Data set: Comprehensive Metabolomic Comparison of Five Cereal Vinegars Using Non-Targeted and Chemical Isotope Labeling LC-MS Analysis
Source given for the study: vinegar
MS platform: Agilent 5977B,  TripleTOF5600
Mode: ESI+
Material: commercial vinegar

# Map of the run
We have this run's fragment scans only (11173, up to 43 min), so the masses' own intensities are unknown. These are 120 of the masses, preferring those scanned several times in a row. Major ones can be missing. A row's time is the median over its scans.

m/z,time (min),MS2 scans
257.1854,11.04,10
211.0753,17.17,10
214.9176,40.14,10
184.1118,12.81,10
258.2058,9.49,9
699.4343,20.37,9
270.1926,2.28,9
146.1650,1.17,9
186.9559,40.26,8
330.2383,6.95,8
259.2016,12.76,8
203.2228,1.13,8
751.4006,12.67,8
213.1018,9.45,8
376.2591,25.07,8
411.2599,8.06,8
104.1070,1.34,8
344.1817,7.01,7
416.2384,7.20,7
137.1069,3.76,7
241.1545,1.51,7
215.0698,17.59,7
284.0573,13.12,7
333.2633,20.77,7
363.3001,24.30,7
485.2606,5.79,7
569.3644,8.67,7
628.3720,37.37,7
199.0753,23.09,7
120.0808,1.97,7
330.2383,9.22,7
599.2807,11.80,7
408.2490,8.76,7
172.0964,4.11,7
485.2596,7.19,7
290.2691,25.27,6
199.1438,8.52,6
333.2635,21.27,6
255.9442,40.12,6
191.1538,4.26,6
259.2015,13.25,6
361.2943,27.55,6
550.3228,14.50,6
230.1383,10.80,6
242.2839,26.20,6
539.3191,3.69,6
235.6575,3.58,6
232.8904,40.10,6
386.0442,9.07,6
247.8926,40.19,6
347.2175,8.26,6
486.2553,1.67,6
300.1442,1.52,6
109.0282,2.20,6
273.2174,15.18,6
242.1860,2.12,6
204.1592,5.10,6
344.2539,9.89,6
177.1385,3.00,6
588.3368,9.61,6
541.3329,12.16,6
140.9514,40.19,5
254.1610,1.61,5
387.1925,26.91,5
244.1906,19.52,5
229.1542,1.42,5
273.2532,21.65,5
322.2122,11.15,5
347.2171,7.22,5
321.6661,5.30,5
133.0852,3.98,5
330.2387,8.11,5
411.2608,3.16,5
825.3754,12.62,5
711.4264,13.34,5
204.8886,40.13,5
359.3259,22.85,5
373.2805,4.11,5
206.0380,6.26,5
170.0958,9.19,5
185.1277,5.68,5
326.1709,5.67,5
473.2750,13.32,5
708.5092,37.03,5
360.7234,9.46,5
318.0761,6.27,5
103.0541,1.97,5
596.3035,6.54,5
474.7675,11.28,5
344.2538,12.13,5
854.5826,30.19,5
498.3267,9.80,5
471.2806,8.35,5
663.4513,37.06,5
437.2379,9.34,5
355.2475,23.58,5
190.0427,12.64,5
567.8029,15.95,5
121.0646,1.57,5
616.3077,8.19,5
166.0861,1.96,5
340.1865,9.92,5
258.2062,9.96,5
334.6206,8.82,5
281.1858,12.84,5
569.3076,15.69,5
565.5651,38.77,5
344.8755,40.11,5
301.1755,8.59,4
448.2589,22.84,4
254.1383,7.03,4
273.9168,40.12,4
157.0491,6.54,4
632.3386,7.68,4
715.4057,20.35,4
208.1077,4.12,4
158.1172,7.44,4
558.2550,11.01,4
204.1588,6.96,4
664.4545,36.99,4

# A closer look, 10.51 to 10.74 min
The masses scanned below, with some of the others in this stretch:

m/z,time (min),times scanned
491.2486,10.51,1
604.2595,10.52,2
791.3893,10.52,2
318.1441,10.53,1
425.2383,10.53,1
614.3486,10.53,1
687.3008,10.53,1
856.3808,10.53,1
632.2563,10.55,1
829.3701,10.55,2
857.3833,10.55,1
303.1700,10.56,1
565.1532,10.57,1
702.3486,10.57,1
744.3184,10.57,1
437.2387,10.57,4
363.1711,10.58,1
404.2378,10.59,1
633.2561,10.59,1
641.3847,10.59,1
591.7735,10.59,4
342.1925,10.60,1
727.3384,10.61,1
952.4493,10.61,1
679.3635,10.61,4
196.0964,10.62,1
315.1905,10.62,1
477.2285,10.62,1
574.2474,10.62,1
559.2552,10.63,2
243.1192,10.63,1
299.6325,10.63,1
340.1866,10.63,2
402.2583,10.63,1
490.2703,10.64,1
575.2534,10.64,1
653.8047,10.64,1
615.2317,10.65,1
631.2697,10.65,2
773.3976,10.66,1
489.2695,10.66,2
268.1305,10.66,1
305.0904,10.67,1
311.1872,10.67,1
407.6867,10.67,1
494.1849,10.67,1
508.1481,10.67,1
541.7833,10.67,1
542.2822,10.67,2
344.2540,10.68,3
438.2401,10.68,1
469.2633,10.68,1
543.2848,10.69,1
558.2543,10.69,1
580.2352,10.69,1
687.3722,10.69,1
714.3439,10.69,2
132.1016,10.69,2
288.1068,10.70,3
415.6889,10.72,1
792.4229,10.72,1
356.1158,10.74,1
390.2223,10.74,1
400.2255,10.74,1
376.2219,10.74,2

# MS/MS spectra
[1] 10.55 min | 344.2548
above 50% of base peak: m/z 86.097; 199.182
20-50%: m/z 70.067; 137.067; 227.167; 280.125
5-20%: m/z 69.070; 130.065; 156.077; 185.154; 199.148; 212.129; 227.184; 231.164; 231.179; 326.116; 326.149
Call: Best ion formula, uncertain: C17H34N3O4+. The call may need more than this one scan.

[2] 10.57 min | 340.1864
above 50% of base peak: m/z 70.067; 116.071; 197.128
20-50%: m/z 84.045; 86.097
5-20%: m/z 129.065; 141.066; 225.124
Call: Tentatively CCC(C)C(NC(=O)C1CCC(=O)N1)C(=O)N1CCCC1C(=O)O or a related isomer (C16H25N3O5, [M+H]+).
Ranked candidates for C16H25N3O5 [M+H]+: 36% CCC(C)C(NC(=O)C1CCC(=O)N1)C(=O)N1CCCC1C(=O)O | 11% CC(C)CC(NC(=O)C1CCC(=O)N1)C(=O)N1CCCC1C(=O)O | 53% something else

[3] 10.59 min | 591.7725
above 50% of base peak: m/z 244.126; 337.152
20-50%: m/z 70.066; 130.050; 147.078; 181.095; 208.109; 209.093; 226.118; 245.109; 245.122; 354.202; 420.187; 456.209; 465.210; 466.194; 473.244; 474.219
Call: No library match. No formula scored well. By mass alone: 130.050 C5H8NO3+, 70.066 C4H8N+. Commonly read as 70.066 (proline immonium), though other structures fit.

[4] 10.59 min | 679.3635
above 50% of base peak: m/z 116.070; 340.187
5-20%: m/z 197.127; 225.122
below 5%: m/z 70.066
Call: Assigned ions: 340.187 C16H26N3O5+, 116.070 C5H10NO2+, 70.066 C4H8N+. Composition C32H51N6O10+; not identified further. Class: Polypeptides.

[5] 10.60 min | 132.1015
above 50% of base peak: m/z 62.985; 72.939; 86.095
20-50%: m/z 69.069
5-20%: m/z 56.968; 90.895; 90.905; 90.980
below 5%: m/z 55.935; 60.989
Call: Peaks explained: 86.095 C5H12N+, 69.069 C5H9+. Tentatively Isoleucine, CCC(C)C(N)C(=O)O or a related isomer (C6H13NO2, [M+H]+). Some main peaks are unassigned, so the spectrum may be mixed.

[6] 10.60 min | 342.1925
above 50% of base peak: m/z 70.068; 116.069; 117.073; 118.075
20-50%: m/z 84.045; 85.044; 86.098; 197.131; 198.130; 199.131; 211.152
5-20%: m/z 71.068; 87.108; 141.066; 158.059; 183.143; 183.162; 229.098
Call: Best ion formula, uncertain: C16H26N3O5+. The selected precursor is its M+2 isotope peak.

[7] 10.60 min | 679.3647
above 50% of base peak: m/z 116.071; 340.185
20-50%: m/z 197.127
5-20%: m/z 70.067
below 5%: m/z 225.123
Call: Composition C32H51N6O10+; not identified further. Class: Polypeptides.

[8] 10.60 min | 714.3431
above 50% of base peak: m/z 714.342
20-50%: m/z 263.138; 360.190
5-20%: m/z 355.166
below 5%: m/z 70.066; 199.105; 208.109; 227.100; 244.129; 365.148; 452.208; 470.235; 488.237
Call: Peaks explained: 263.138 C14H19N2O3+, 227.100 C5H15N4O6+, 208.109 C10H14N3O2+, 199.105 C4H15N4O5+, 70.066 C4H8N+. C34H48N7O10+; most likely C34H47N7O10 as [M+H]+. No structure assigned.

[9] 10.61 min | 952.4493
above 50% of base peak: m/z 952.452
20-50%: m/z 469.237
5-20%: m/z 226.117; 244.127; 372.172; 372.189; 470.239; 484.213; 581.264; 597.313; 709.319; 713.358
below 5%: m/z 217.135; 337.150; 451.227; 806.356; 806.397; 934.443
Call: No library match. No formula scored well. Precursor loses H2O to 934.443, C6H10O4 to 806.397.

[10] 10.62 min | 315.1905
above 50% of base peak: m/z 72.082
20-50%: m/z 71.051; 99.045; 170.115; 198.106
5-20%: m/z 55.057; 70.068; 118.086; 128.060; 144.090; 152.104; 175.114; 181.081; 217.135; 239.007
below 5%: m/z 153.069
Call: C15H27N2O5+; most likely C15H26N2O5 as [M+H]+. No structure assigned. Class: Carboxylic acids and derivatives.
Ranked candidates for C15H26N2O5 [M+H]+: 17% CC(=O)CCC(=O)NC(C(=O)NC(C(=O)O)C(C)C)C(C)C (in silico) | 83% something else

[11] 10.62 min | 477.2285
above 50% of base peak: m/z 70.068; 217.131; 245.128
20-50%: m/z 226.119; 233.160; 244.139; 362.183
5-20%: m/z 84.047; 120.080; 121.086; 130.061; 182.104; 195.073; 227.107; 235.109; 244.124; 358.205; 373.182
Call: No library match. No formula scored well. By mass alone: 121.086 C5H13O3+.

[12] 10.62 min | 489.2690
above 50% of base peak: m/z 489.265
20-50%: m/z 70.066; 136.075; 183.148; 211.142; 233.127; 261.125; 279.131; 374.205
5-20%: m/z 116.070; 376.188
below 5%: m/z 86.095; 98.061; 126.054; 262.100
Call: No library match. No formula scored well. By mass alone: 116.070 C5H10NO2+, 98.061 C5H8NO+.

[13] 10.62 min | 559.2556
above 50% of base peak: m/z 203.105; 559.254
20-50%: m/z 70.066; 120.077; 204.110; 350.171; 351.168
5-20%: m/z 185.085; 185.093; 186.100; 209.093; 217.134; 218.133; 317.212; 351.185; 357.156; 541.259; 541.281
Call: Best ion formula, uncertain: C27H36N5O8+. The selected precursor is its M+1 isotope peak.

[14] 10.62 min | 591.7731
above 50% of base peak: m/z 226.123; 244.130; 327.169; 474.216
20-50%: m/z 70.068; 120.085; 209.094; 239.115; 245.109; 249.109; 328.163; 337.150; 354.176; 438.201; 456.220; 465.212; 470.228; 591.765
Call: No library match. No formula scored well.

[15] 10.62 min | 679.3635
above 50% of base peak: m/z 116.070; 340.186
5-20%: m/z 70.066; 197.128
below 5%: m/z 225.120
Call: Peaks explained: 340.186 C16H26N3O5+, 225.120 C6H17N4O5+, 116.070 C5H10NO2+, 70.066 C4H8N+. Composition C32H51N6O10+; not identified further.

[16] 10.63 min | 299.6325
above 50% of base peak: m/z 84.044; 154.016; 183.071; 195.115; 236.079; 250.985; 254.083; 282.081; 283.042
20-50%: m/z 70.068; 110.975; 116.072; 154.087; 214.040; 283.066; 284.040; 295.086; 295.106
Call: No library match. No formula scored well. By mass alone: 84.044 C4H6NO+. Commonly read as 84.044 (glutamate or glutamine fragment), though other structures fit.

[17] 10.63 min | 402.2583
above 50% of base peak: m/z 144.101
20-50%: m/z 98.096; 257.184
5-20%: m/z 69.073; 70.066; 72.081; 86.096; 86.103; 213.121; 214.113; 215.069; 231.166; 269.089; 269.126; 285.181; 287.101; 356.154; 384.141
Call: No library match. No formula scored well. By mass alone: 98.096 C6H12N+, 86.096 C5H12N+, 72.081 C4H10N+, 70.066 C4H8N+.

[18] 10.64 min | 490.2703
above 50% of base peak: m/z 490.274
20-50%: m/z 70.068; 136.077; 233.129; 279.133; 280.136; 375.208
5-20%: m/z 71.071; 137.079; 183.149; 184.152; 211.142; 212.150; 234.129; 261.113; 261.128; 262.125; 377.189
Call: Best ion formula, uncertain: C25H37N4O6+. The selected precursor is its M+1 isotope peak.

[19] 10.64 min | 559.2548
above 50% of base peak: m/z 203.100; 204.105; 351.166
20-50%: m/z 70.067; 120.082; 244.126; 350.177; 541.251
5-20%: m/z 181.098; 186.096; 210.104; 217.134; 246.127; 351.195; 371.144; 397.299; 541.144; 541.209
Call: Best ion formula, uncertain: C27H36N5O8+. The selected precursor is its M+1 isotope peak.

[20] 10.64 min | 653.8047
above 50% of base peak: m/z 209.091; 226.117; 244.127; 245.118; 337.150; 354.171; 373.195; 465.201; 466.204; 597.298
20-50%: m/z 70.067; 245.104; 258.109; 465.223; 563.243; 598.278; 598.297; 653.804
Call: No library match. No formula scored well.

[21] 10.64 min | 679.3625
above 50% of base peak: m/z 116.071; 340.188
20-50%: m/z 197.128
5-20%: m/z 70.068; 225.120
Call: Composition C32H51N6O10+; not identified further.

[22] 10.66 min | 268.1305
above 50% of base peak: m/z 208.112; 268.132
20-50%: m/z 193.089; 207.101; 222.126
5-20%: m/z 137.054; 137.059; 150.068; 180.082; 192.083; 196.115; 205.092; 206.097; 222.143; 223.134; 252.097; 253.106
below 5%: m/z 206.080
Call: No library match. No formula scored well. Precursor loses CH2O2 to 222.126, C2H4O2 to 208.112.

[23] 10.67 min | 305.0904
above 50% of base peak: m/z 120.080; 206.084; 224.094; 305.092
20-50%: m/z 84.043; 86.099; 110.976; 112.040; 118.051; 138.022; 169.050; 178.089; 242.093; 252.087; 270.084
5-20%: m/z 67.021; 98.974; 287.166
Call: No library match. No formula scored well. By mass alone: 112.040 C5H6NO2+.

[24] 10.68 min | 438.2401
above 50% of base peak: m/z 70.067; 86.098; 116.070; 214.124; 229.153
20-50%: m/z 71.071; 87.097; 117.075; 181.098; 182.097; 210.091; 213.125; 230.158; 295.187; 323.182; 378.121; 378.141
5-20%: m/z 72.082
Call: C21H33N4O6+; most likely C21H32N4O6 as [M+H]+. No structure assigned. The selected precursor is its M+1 isotope peak.

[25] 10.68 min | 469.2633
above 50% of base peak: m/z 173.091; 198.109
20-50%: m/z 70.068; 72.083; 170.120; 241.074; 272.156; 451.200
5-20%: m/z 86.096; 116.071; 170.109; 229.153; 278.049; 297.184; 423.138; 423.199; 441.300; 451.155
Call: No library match. No formula scored well. By mass alone: 116.071 C5H10NO2+, 86.096 C5H12N+. Commonly read as 86.096 (leucine or isoleucine immonium), though other structures fit.

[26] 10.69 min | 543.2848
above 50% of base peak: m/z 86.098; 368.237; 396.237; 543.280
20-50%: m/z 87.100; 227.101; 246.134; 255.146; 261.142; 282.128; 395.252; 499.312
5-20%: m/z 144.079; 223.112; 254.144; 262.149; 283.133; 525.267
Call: C24H40N5O9+; most likely C24H39N5O9 as [M+H]+. No structure assigned. The selected precursor is its M+1 isotope peak.

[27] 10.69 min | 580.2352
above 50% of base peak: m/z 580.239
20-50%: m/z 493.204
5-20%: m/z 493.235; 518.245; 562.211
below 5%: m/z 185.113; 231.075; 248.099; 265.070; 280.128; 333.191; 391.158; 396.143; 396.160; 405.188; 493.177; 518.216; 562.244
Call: Best ion formula, uncertain: C24H39KN5O9+. This ion alone may not settle the call.

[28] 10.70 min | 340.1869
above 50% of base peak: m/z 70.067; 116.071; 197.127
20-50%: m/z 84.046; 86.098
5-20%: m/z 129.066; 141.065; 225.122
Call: Best ion formula, uncertain: C16H26N3O5+. The call may need more than this one scan.

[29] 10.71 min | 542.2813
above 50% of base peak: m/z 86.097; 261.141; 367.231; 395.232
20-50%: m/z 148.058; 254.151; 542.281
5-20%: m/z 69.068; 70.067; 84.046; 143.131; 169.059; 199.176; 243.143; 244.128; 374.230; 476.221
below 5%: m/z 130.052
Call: C24H40N5O9+; most likely C24H39N5O9 as [M+H]+. No structure assigned.

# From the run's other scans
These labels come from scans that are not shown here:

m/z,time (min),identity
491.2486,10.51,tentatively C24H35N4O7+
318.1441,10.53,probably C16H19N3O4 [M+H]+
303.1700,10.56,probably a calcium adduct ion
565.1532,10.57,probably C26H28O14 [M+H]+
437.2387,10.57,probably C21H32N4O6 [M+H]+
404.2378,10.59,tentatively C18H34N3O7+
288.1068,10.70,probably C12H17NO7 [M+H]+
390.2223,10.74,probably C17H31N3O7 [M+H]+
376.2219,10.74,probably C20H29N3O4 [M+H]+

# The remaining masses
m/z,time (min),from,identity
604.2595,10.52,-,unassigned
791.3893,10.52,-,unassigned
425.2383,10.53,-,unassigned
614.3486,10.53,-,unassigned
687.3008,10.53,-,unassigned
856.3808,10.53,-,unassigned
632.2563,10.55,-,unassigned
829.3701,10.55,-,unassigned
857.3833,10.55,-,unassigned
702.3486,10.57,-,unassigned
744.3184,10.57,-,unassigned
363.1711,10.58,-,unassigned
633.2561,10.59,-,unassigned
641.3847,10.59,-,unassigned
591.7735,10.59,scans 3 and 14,unassigned
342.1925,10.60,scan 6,perhaps an isotope peak of C16H26N3O5+
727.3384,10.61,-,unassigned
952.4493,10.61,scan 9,unassigned
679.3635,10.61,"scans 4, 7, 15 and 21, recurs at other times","C32H51N6O10+ (perhaps background, or a peak's tail)"
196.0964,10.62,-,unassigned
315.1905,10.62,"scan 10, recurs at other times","probably C15H26N2O5 [M+H]+ (perhaps background, or a peak's tail)"
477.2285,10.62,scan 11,unassigned
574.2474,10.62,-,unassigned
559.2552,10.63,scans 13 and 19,perhaps an isotope peak of C27H36N5O8+
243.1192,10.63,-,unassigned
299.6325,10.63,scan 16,unassigned
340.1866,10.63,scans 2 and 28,"tentatively CCC(C)C(NC(=O)C1CCC(=O)N1)C(=O)N1CCCC1C(=O)O or an isomer, C16H25N3O5 [M+H]+"
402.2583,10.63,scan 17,unassigned
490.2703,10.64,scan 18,perhaps an isotope peak of C25H37N4O6+
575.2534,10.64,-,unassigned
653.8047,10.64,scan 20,unassigned
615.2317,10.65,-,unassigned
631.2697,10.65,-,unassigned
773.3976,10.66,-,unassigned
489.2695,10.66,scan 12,unassigned
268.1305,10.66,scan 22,unassigned
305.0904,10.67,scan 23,unassigned
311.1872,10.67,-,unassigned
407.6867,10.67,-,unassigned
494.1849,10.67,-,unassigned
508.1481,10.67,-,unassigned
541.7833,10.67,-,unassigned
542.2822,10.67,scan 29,probably C24H39N5O9 [M+H]+
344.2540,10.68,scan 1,tentatively C17H34N3O4+
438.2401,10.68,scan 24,perhaps an isotope peak of C21H33N4O6+
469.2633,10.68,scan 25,unassigned
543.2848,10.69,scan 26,perhaps an isotope peak of C24H40N5O9+
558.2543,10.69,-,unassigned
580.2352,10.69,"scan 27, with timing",probably [M+K]+ of the molecule that gives 542.2822 (C24H39N5O9)
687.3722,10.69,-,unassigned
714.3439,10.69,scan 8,probably C34H47N7O10 [M+H]+
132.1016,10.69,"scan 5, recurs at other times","tentatively Isoleucine or an isomer, C6H13NO2 [M+H]+ (the spectrum may be mixed) (perhaps background, or a peak's tail)"
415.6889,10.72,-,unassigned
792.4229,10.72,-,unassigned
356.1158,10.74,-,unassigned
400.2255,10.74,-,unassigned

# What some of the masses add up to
- At 10.67 min, 2 masses probably come from one molecule, C24H39N5O9: 542.2822 [M+H]+ and 580.2352 [M+K]+.